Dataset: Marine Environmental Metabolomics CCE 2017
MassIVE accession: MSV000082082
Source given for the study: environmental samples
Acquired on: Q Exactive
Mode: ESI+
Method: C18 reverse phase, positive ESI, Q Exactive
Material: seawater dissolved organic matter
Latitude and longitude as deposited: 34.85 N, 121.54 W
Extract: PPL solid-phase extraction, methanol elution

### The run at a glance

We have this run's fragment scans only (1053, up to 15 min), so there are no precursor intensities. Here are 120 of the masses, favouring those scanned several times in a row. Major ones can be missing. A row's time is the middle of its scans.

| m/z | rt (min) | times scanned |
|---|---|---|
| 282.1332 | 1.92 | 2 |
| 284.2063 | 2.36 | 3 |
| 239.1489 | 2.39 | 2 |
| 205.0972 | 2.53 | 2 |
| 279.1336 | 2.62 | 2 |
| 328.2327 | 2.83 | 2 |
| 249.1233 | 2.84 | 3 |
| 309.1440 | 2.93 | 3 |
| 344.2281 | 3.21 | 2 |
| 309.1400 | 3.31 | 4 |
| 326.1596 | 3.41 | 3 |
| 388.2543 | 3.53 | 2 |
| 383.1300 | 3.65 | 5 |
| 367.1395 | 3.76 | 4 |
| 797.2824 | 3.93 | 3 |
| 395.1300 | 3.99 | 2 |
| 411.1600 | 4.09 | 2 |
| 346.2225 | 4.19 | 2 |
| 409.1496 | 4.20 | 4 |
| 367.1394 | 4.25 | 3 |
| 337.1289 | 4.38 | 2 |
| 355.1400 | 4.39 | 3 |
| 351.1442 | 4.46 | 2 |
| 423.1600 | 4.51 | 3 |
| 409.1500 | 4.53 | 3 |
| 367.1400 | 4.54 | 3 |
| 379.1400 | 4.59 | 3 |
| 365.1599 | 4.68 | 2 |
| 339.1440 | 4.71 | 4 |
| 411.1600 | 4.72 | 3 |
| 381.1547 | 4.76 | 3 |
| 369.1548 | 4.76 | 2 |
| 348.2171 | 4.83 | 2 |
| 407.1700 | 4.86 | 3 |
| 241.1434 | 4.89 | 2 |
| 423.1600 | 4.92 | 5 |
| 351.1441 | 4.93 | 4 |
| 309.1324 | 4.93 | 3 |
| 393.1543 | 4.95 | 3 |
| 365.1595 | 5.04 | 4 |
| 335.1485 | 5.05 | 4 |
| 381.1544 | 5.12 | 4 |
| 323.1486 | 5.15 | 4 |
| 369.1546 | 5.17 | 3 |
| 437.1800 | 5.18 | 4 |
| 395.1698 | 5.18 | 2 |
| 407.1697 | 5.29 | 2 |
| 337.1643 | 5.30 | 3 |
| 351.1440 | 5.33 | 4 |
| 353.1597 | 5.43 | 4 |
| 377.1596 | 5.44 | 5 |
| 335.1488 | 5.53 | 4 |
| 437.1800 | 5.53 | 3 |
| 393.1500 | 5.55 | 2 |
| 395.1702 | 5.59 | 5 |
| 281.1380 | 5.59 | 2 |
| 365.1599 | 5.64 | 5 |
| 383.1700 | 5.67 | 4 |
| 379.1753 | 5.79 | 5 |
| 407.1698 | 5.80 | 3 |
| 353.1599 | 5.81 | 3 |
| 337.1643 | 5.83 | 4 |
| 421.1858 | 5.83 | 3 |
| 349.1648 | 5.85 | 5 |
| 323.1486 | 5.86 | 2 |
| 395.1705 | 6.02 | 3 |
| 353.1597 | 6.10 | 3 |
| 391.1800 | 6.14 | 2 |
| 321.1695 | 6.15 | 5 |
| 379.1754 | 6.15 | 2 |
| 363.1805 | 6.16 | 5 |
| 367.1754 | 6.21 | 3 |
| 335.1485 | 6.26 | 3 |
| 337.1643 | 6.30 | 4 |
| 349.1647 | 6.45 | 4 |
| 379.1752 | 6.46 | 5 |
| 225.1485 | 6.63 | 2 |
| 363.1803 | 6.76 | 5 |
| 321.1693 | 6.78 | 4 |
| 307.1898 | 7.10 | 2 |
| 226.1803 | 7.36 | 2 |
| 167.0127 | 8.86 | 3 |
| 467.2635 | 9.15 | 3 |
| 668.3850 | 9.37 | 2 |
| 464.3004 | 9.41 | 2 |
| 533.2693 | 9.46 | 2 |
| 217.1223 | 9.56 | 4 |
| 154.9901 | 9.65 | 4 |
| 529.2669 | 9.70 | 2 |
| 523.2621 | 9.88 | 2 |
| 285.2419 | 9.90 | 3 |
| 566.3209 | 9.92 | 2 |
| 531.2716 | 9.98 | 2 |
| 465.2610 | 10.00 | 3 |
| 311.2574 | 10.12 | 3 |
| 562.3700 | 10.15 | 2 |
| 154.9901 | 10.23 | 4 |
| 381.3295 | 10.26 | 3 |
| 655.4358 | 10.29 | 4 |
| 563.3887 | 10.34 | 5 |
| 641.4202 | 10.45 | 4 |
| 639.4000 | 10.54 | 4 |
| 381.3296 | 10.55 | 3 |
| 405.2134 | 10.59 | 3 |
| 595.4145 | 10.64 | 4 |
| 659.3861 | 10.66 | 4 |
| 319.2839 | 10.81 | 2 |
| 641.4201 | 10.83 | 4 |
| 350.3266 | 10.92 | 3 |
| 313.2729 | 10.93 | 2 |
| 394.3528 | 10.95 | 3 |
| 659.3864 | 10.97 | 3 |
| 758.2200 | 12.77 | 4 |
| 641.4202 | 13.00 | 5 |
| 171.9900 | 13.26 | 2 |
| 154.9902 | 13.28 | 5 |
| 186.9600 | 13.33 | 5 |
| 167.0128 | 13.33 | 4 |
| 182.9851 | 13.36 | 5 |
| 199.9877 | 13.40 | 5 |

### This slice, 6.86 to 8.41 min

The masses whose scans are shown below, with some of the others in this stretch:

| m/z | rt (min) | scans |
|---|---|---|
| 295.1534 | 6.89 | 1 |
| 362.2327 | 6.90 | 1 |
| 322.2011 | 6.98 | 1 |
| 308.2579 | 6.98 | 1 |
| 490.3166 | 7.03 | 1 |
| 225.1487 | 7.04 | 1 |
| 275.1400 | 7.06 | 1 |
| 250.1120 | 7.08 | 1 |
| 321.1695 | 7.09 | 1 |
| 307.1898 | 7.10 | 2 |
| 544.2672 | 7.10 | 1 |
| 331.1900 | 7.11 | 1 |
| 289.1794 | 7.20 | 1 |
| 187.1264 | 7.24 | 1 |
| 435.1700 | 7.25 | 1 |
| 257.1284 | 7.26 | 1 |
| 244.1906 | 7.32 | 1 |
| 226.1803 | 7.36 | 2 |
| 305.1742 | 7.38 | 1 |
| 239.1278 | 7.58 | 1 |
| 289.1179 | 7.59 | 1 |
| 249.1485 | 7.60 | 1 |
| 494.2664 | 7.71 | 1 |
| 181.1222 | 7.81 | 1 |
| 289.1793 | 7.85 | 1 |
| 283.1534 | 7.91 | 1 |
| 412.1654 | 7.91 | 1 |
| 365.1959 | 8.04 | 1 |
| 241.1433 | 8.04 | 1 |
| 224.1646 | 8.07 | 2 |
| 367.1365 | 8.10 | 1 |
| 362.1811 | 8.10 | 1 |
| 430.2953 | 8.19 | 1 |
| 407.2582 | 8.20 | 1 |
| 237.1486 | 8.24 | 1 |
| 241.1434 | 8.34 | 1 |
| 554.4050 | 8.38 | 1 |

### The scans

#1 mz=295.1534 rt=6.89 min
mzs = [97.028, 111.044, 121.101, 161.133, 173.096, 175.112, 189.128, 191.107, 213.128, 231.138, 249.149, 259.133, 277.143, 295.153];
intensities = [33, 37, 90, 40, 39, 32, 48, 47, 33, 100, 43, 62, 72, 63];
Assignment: Likely formula C16H22O5 ([M+H]+, ion C16H23O5+).
Assigned peaks: 97.028 = C5H5O2+; 111.044 = C6H7O2+; 121.101 = C9H13+; 161.133 = C12H17+; 173.096 = C12H13O+; 175.112 = C12H15O+; 189.128 = C13H17O+; 191.107 = C12H15O2+; 213.128 = C15H17O+; 231.138 = C15H19O2+ loss of CH2O2 + H2O; 249.149 = C15H21O3+ loss of CH2O2; 259.133 = C16H19O3+ loss of 2 H2O; 277.143 = C16H21O4+ loss of H2O; 295.153 = precursor

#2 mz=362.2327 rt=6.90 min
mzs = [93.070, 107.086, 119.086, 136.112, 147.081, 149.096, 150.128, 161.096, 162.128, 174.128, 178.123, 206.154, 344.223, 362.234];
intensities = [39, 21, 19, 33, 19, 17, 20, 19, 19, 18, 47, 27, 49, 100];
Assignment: Likely formula C21H31NO4 ([M+H]+, ion C21H32NO4+).
Assigned peaks: 93.070 = C7H9+; 107.086 = C8H11+; 119.086 = C9H11+; 136.112 = C9H14N+; 147.081 = C10H11O+; 149.096 = C10H13O+; 150.128 = C10H16N+; 161.096 = C11H13O+; 162.128 = C11H16N+; 174.128 = C12H16N+; 178.123 = C11H16NO+; 206.154 = C13H20NO+; 344.223 = C21H30NO3+ loss of H2O; 362.234 = precursor

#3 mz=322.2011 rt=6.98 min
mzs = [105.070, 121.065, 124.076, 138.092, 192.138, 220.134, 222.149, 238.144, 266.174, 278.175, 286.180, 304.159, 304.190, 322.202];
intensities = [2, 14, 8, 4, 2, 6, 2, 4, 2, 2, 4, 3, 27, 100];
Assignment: Composition C18H28NO4+; not identified further.
Assigned peaks: 105.070 = C8H9+; 121.065 = C8H9O+; 124.076 = C7H10NO+; 138.092 = C8H12NO+; 192.138 = C12H18NO+; 220.134 = C13H18NO2+; 222.149 = C13H20NO2+; 238.144 = C13H20NO3+ loss of C5H8O; 266.174 = C15H24NO3+ loss of C3H4O; 278.175 = C16H24NO3+ loss of C2H4O; 286.180 = C18H24NO2+ loss of 2 H2O; 304.190 = C18H26NO3+ loss of H2O; 322.202 = precursor

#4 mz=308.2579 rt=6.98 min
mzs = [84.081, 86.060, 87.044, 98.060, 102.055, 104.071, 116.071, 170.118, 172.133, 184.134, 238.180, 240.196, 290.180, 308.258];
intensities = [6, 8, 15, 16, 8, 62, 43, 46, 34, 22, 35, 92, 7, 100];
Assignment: Composition C19H34NO2+; not identified further.
Assigned peaks: 84.081 = C5H10N+; 86.060 = C4H8NO+; 87.044 = C4H7O2+; 98.060 = C5H8NO+; 102.055 = C4H8NO2+; 104.071 = C4H10NO2+; 116.071 = C5H10NO2+; 170.118 = C9H16NO2+; 172.133 = C9H18NO2+; 184.134 = C10H18NO2+; 238.180 = C14H24NO2+ loss of C5H10; 240.196 = C14H26NO2+ loss of C5H8; 308.258 = precursor

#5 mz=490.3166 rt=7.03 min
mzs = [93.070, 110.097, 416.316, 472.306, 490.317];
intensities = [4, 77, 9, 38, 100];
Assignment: Composition C28H44NO6+; not identified further.
Assigned peaks: 93.070 = C7H9+; 110.097 = C7H12N+; 416.316 = C26H42NO3+ loss of C2H2O3; 472.306 = C28H42NO5+ loss of H2O; 490.317 = precursor

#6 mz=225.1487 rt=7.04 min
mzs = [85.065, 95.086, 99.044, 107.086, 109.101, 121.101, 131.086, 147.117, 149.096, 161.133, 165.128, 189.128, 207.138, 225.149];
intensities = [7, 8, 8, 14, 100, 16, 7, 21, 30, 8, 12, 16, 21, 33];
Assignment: Level 3: related to the [M+H]+ ion of 7-methylidene-10-oxo-4-propan-2-ylundec-5-enoic acid, C=C(C=CC(CCC(=O)O)C(C)C)CCC(C)=O, with -C2H4 (-28.0313 Da). Formula C13H20O3, [M+H]+. The formula is firmer than the structure.
Assigned peaks: 85.065 = C5H9O+; 95.086 = C7H11+; 99.044 = C5H7O2+; 107.086 = C8H11+; 109.101 = C8H13+; 121.101 = C9H13+; 131.086 = C10H11+; 147.117 = C11H15+ loss of C2H6O3; 149.096 = C10H13O+ loss of C3H8O2; 161.133 = C12H17+ loss of CH2O2 + H2O; 165.128 = C11H17O+ loss of C2H4O2; 189.128 = C13H17O+ loss of 2 H2O; 207.138 = C13H19O2+ loss of H2O; 225.149 = precursor

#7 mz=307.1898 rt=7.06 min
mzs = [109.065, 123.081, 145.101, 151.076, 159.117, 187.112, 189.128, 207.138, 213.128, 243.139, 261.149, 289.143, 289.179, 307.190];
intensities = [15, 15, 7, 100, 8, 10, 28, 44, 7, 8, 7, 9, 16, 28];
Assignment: Composition C18H27O4+; not identified further.
Assigned peaks: 109.065 = C7H9O+; 123.081 = C8H11O+; 145.101 = C11H13+; 151.076 = C9H11O2+; 159.117 = C12H15+; 187.112 = C13H15O+; 189.128 = C13H17O+; 207.138 = C13H19O2+; 213.128 = C15H17O+; 243.139 = C16H19O2+; 261.149 = C16H21O3+ loss of C2H6O; 289.179 = C18H25O3+ loss of H2O; 307.190 = precursor

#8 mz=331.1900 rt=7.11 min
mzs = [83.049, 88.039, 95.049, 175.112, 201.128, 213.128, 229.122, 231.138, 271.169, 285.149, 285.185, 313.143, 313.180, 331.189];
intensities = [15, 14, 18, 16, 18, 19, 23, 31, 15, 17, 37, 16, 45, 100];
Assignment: Composition C20H27O4+; not identified further.
Assigned peaks: 83.049 = C5H7O+; 95.049 = C6H7O+; 175.112 = C12H15O+; 201.128 = C14H17O+; 213.128 = C15H17O+; 229.122 = C15H17O2+; 231.138 = C15H19O2+; 271.169 = C18H23O2+ loss of C2H4O2; 285.149 = C18H21O3+ loss of C2H6O; 285.185 = C19H25O2+ loss of CH2O2; 313.180 = C20H25O3+ loss of H2O; 331.189 = precursor

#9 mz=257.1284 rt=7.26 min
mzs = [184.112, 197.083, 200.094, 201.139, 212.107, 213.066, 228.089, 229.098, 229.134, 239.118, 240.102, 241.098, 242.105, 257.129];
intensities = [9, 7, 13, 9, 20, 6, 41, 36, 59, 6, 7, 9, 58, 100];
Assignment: Composition C15H17N2O2+; not identified further.
Assigned peaks: 184.112 = C13H14N+ loss of C2H3NO2; 197.083 = C13H11NO+•; 200.094 = C12H12N2O+•; 201.139 = C13H17N2+ loss of C2O2; 212.107 = C14H14NO+ loss of CH3NO; 213.066 = C12H9N2O2+ loss of C3H8; 228.089 = C13H12N2O2+•; 229.098 = C13H13N2O2+ loss of C2H4; 229.134 = C14H17N2O+ loss of CO; 239.118 = C15H15N2O+ loss of H2O; 240.102 = C15H14NO2+ loss of NH3; 241.098 = C14H13N2O2+ loss of CH4; 242.105 = C14H14N2O2+•; 257.129 = precursor

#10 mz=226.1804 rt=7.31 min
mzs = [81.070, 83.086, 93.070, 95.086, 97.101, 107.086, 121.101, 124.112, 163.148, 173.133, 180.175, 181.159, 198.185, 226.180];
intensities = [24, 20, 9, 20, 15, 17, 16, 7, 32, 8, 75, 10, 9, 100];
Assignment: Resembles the [M+H-H2O]+ spectrum of Brassylic acid (O=C(O)CCCCCCCCCCCC(=O)O, m/z 227.1642); the precursor differs by +HN -O. That gives C13H24NO2+. Suggests O replaced by NH (such as acid to amide). The link is tentative.
Assigned peaks: 81.070 = C6H9+; 83.086 = C6H11+; 93.070 = C7H9+; 95.086 = C7H11+; 97.101 = C7H13+; 107.086 = C8H11+; 121.101 = C9H13+; 124.112 = C8H14N+; 163.148 = C12H19+ loss of CH5NO2; 173.133 = C13H17+ loss of 2 H2O + NH3; 180.175 = C12H22N+ loss of CH2O2; 181.159 = C12H21O+ loss of CH3NO; 226.180 = precursor

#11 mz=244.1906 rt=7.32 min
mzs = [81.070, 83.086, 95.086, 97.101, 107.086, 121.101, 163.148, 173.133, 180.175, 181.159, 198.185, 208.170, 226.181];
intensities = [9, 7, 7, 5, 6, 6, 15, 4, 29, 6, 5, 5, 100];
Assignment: Likely formula C13H25NO3 ([M+H]+, ion C13H26NO3+). Likely class: Fatty Acyls.
Assigned peaks: 81.070 = C6H9+; 83.086 = C6H11+; 95.086 = C7H11+; 97.101 = C7H13+; 107.086 = C8H11+; 121.101 = C9H13+; 163.148 = C12H19+; 173.133 = C13H17+; 180.175 = C12H22N+ loss of CH2O2 + H2O; 181.159 = C12H21O+ loss of CH5NO2; 198.185 = C12H24NO+ loss of CH2O2; 208.170 = C13H22NO+ loss of 2 H2O; 226.181 = C13H24NO2+ loss of H2O
Candidates for C13H25NO3 [M+H]+, with the chance of each: 13-amino-13-oxotridecanoic acid, NC(=O)CCCCCCCCCCCC(=O)O (in silico) 0.21; none of these 0.79

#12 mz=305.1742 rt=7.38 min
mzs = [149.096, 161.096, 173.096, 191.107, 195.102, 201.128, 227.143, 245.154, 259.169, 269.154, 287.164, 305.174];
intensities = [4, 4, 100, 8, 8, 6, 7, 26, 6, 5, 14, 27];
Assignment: Composition C18H25O4+; not identified further.
Assigned peaks: 149.096 = C10H13O+; 161.096 = C11H13O+; 173.096 = C12H13O+; 191.107 = C12H15O2+; 195.102 = C11H15O3+; 201.128 = C14H17O+; 227.143 = C16H19O+ loss of C2H6O3; 245.154 = C16H21O2+ loss of C2H4O2; 259.169 = C17H23O2+ loss of CH2O2; 269.154 = C18H21O2+ loss of 2 H2O; 287.164 = C18H23O3+ loss of H2O; 305.174 = precursor

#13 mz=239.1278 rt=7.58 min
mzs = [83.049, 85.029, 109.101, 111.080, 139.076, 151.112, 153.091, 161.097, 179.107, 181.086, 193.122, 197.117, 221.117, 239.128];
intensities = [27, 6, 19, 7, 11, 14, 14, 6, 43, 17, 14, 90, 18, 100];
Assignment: Likely formula C13H18O4 ([M+H]+, ion C13H19O4+).
Assigned peaks: 83.049 = C5H7O+; 85.029 = C4H5O2+; 109.101 = C8H13+; 111.080 = C7H11O+; 139.076 = C8H11O2+; 151.112 = C10H15O+ loss of C3H4O3; 153.091 = C9H13O2+ loss of C4H6O2; 161.097 = C11H13O+ loss of C2H6O3; 179.107 = C11H15O2+ loss of C2H4O2; 181.086 = C10H13O3+ loss of C3H6O; 193.122 = C12H17O2+ loss of CH2O2; 197.117 = C11H17O3+ loss of C2H2O; 221.117 = C13H17O3+ loss of H2O; 239.128 = precursor

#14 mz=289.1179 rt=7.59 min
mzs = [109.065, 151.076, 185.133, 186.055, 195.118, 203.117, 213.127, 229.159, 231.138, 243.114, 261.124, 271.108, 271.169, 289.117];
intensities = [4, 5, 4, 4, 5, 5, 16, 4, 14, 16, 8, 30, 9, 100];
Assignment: Likely formula C15H16N2O4 ([M+H]+, ion C15H17N2O4+).
Assigned peaks: 109.065 = C7H9O+; 151.076 = C9H11O2+; 185.133 = C14H17+; 186.055 = C11H8NO2+; 203.117 = C12H15N2O+ loss of C3H2O3; 243.114 = C14H15N2O2+ loss of CH2O2; 261.124 = C14H17N2O3+ loss of CO; 271.108 = C15H15N2O3+ loss of H2O; 289.117 = precursor

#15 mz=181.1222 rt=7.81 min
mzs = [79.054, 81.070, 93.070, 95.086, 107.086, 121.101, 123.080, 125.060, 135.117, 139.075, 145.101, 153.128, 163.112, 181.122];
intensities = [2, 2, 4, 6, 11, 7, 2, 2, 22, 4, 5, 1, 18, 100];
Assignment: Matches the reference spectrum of Dihydroactinidiolide. Formula C11H16O2, ion [M+H]+, structure CC1(C)CCCC2(C)OC(=O)C=C12. A positional isomer or stereoisomer could give the same spectrum.
Assigned peaks: 79.054 = C6H7+; 81.070 = C6H9+; 93.070 = C7H9+ loss of C4H8O2; 95.086 = C7H11+ loss of C4H6O2; 107.086 = C8H11+ loss of C3H6O2; 121.101 = C9H13+ loss of C2H4O2; 123.080 = C8H11O+ loss of C3H6O; 125.060 = C7H9O2+ loss of C4H8; 135.117 = C10H15+ loss of CH2O2; 139.075 = C8H11O2+ loss of C3H6; 145.101 = C11H13+ loss of 2 H2O; 153.128 = C10H17O+ loss of CO; 163.112 = C11H15O+ loss of H2O; 181.122 = precursor

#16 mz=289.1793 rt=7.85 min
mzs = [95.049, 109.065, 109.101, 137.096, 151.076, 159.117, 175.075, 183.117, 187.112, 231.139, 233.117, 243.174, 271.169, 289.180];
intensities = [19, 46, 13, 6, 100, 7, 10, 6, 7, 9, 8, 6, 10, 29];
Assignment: Composition C18H25O3+; not identified further.
Assigned peaks: 95.049 = C6H7O+; 109.065 = C7H9O+; 109.101 = C8H13+; 137.096 = C9H13O+; 151.076 = C9H11O2+; 159.117 = C12H15+; 175.075 = C11H11O2+; 183.117 = C14H15+; 187.112 = C13H15O+; 231.139 = C15H19O2+ loss of C3H6O; 233.117 = C14H17O3+ loss of C4H8; 243.174 = C17H23O+ loss of CH2O2; 271.169 = C18H23O2+ loss of H2O; 289.180 = precursor

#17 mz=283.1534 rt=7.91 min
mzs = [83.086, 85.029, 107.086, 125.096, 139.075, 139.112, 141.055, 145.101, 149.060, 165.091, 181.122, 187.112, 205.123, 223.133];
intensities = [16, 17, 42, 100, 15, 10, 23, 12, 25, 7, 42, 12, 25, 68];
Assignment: Composition C15H23O5+; not identified further.
Assigned peaks: 83.086 = C6H11+; 85.029 = C4H5O2+; 107.086 = C8H11+; 125.096 = C8H13O+; 139.075 = C8H11O2+; 139.112 = C9H15O+; 141.055 = C7H9O3+; 145.101 = C11H13+; 149.060 = C9H9O2+; 165.091 = C10H13O2+; 181.122 = C11H17O2+; 187.112 = C13H15O+; 205.123 = C13H17O2+ loss of C2H6O3; 223.133 = C13H19O3+ loss of C2H4O2

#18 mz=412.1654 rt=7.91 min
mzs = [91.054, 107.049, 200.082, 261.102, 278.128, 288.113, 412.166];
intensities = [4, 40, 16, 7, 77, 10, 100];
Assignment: [M+H]+ of Coelenteramide (C25H21N3O3); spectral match. O=C(Cc1ccc(O)cc1)Nc1ncc(-c2ccc(O)cc2)nc1Cc1ccccc1.
Assigned peaks: 91.054 = C7H7+ benzyl/tropylium; 107.049 = C7H7O+ hydroxybenzyl; 200.082 = C11H10N3O+; 261.102 = C17H13N2O+ (*c1ncc(-c2ccc(O)cc2)nc1Cc1ccccc1); 278.128 = C17H16N3O+ (*Nc1ncc(-c2ccc(O)cc2)nc1Cc1ccccc1); 288.113 = C18H14N3O+; 412.166 = precursor

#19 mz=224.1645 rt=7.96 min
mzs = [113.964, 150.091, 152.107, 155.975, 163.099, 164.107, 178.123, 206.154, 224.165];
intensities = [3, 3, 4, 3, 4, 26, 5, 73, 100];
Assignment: Likely formula C13H21NO2 ([M+H]+, ion C13H22NO2+).
Assigned peaks: 150.091 = C9H12NO+ loss of C4H10O; 152.107 = C9H14NO+ loss of C4H8O; 164.107 = C10H14NO+ loss of C3H8O; 178.123 = C11H16NO+ loss of C2H6O; 206.154 = C13H20NO+ loss of H2O; 224.165 = precursor

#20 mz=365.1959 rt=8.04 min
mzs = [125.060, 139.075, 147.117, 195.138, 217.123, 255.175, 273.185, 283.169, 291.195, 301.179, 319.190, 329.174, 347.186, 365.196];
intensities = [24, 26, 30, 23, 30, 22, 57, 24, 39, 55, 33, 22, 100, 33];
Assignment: Likely formula C20H28O6 ([M+H]+, ion C20H29O6+).
Assigned peaks: 125.060 = C7H9O2+; 139.075 = C8H11O2+; 147.117 = C11H15+; 195.138 = C12H19O2+; 217.123 = C14H17O2+; 255.175 = C18H23O+; 273.185 = C18H25O2+ loss of C2H4O4; 283.169 = C19H23O2+; 291.195 = C18H27O3+ loss of C2H2O3; 319.190 = C19H27O4+ loss of CH2O2; 329.174 = C20H25O4+ loss of 2 H2O; 347.186 = C20H27O5+ loss of H2O; 365.196 = precursor

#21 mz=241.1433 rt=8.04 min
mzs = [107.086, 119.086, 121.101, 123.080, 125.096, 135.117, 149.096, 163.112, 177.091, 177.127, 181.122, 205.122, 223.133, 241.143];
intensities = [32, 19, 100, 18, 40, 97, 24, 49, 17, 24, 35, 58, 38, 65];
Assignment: Likely formula C13H20O4 ([M+H]+, ion C13H21O4+).
Assigned peaks: 107.086 = C8H11+; 119.086 = C9H11+; 121.101 = C9H13+; 123.080 = C8H11O+; 125.096 = C8H13O+; 135.117 = C10H15+; 149.096 = C10H13O+ loss of C3H8O3; 163.112 = C11H15O+ loss of C2H6O3; 177.091 = C11H13O2+; 177.127 = C12H17O+ loss of CH2O2 + H2O; 181.122 = C11H17O2+ loss of C2H4O2; 205.122 = C13H17O2+ loss of 2 H2O; 223.133 = C13H19O3+ loss of H2O; 241.143 = precursor

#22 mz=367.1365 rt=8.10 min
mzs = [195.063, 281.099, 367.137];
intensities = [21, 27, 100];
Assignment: Composition C16H24NaO8+; not identified further.
Assigned peaks: 195.063 = C8H12NaO4+; 281.099 = C12H18NaO6+ loss of C4H6O2; 367.137 = precursor

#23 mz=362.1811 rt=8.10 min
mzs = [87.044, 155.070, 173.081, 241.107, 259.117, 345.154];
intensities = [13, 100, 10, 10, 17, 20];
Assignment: [M+NH4]+ of C16H24O8; best candidate, uncertain: CC1CC(=O)OC(C)CC(=O)OC(C)CC(=O)OC(C)CC(=O)O1.
Assigned peaks: 87.044 = C4H7O2+; 155.070 = C8H11O3+; 173.081 = C8H13O4+; 241.107 = C12H17O5+; 259.117 = C12H19O6+; 345.154 = C16H25O8+ loss of NH3
Candidates for C16H24O8 [M+NH4]+, with the chance of each: CC1CC(=O)OC(C)CC(=O)OC(C)CC(=O)OC(C)CC(=O)O1 0.60; none of these 0.40

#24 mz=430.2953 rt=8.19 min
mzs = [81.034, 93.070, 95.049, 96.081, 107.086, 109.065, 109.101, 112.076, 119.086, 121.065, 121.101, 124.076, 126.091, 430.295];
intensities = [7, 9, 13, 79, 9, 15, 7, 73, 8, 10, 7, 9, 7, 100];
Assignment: Composition C26H40NO4+; not identified further.
Assigned peaks: 81.034 = C5H5O+; 93.070 = C7H9+; 95.049 = C6H7O+; 96.081 = C6H10N+; 107.086 = C8H11+; 109.065 = C7H9O+; 109.101 = C8H13+; 112.076 = C6H10NO+; 119.086 = C9H11+; 121.065 = C8H9O+; 121.101 = C9H13+; 124.076 = C7H10NO+; 126.091 = C7H12NO+; 430.295 = precursor

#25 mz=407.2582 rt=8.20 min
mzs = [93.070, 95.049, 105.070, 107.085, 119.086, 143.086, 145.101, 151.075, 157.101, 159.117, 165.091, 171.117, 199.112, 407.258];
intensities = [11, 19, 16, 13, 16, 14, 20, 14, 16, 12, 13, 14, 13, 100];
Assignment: Tentative composition C27H35O3+.
Assigned peaks: 93.070 = C7H9+; 95.049 = C6H7O+; 105.070 = C8H9+; 107.085 = C8H11+; 119.086 = C9H11+; 143.086 = C11H11+; 145.101 = C11H13+; 151.075 = C9H11O2+; 157.101 = C12H13+; 159.117 = C12H15+; 165.091 = C10H13O2+; 171.117 = C13H15+; 199.112 = C14H15O+; 407.258 = precursor

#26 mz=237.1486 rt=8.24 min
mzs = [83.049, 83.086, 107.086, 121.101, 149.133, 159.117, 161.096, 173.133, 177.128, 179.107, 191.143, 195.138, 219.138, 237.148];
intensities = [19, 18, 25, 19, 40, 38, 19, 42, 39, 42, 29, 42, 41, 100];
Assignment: Level 3: related to the [M+H]+ ion of parthenolide, C=C1C(=O)OC2C1CCC(C)=CCCC1(C)OC21, with -C (-12.0000 Da). That gives C14H20O3 ([M+H]+). Treat the relationship as a lead only.
Assigned peaks: 83.086 = C6H11+; 107.086 = C8H11+; 121.101 = C9H13+; 149.133 = C11H17+ loss of C3H4O3; 159.117 = C12H15+ loss of C2H6O3; 161.096 = C11H13O+ loss of C3H8O2; 173.133 = C13H17+ loss of CH2O2 + H2O; 177.128 = C12H17O+ loss of C2H4O2; 179.107 = C11H15O2+ loss of C3H6O; 191.143 = C13H19O+ loss of CH2O2; 219.138 = C14H19O2+ loss of H2O; 237.148 = precursor

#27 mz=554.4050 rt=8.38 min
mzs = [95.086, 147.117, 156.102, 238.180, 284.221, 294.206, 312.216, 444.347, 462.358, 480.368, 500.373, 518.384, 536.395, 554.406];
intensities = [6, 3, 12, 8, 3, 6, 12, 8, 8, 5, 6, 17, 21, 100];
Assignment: Likely formula C31H55NO7 ([M+H]+, ion C31H56NO7+).
Assigned peaks: 95.086 = C7H11+; 147.117 = C11H15+; 156.102 = C8H14NO2+; 238.180 = C14H24NO2+; 284.221 = C16H30NO3+; 294.206 = C17H28NO3+; 312.216 = C17H30NO4+; 444.347 = C28H46NO3+; 462.358 = C28H48NO4+ loss of C3H8O3; 480.368 = C28H50NO5+ loss of C3H6O2; 500.373 = C31H50NO4+ loss of 3 H2O; 518.384 = C31H52NO5+ loss of 2 H2O; 536.395 = C31H54NO6+ loss of H2O; 554.406 = precursor

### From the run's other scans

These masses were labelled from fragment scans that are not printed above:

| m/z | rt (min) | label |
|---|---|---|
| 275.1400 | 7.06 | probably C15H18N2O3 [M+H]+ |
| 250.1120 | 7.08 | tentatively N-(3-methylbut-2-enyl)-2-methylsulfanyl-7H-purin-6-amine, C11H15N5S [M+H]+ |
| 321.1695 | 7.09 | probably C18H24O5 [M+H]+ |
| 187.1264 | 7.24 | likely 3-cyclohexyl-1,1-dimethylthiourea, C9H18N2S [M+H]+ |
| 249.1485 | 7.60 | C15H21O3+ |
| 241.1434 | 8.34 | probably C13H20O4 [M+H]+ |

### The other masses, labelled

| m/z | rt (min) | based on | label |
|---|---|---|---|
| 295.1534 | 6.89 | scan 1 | probably C16H22O5 [M+H]+ |
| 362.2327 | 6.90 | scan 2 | probably C21H31NO4 [M+H]+ |
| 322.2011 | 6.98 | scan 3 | C18H28NO4+ |
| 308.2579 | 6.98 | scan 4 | C19H34NO2+ |
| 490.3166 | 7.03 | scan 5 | C28H44NO6+ |
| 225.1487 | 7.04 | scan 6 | probably C13H20O3 [M+H]+ |
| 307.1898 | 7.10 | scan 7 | C18H27O4+ |
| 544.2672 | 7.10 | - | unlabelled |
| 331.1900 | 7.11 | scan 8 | C20H27O4+ |
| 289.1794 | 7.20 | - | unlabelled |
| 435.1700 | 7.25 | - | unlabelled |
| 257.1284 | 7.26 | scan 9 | C15H17N2O2+ |
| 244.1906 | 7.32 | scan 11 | probably C13H25NO3 [M+H]+ |
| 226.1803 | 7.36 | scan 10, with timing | probably [M+H-H2O]+ of the molecule that gives 244.1906 (C13H25NO3) |
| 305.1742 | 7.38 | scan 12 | C18H25O4+ |
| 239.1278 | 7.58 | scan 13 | probably C13H18O4 [M+H]+ |
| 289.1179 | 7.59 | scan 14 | probably C15H16N2O4 [M+H]+ |
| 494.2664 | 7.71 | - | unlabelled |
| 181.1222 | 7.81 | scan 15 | putatively Dihydroactinidiolide, C11H16O2 [M+H]+ |
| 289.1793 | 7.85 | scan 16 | C18H25O3+ |
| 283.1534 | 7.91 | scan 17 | C15H23O5+ |
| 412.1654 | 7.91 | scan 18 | putatively Coelenteramide, C25H21N3O3 [M+H]+ |
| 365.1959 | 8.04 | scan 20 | probably C20H28O6 [M+H]+ |
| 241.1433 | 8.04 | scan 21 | probably C13H20O4 [M+H]+ |
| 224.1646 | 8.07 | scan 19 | probably C13H21NO2 [M+H]+ |
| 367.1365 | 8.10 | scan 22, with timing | probably [M+Na]+ of the molecule that gives 362.1811 (tentatively CC1CC(=O)OC(C)CC(=O)OC(C)CC(=O)OC(C)CC(=O)O1) |
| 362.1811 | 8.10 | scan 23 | tentatively CC1CC(=O)OC(C)CC(=O)OC(C)CC(=O)OC(C)CC(=O)O1, C16H24O8 [M+NH4]+ |
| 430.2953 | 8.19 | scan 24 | C26H40NO4+ |
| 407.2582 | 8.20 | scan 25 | tentatively C27H35O3+ |
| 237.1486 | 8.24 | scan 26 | probably C14H20O3 [M+H]+ |
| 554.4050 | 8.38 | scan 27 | probably C31H55NO7 [M+H]+ |

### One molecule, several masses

- At 7.32 min, 2 masses probably come from one molecule, C13H25NO3: 244.1906 [M+H]+ and 226.1803 [M+H-H2O]+.
- At 8.10 min, 2 masses probably come from one molecule, tentatively CC1CC(=O)OC(C)CC(=O)OC(C)CC(=O)OC(C)CC(=O)O1 (C16H24O8): 362.1811 [M+NH4]+ and 367.1365 [M+Na]+.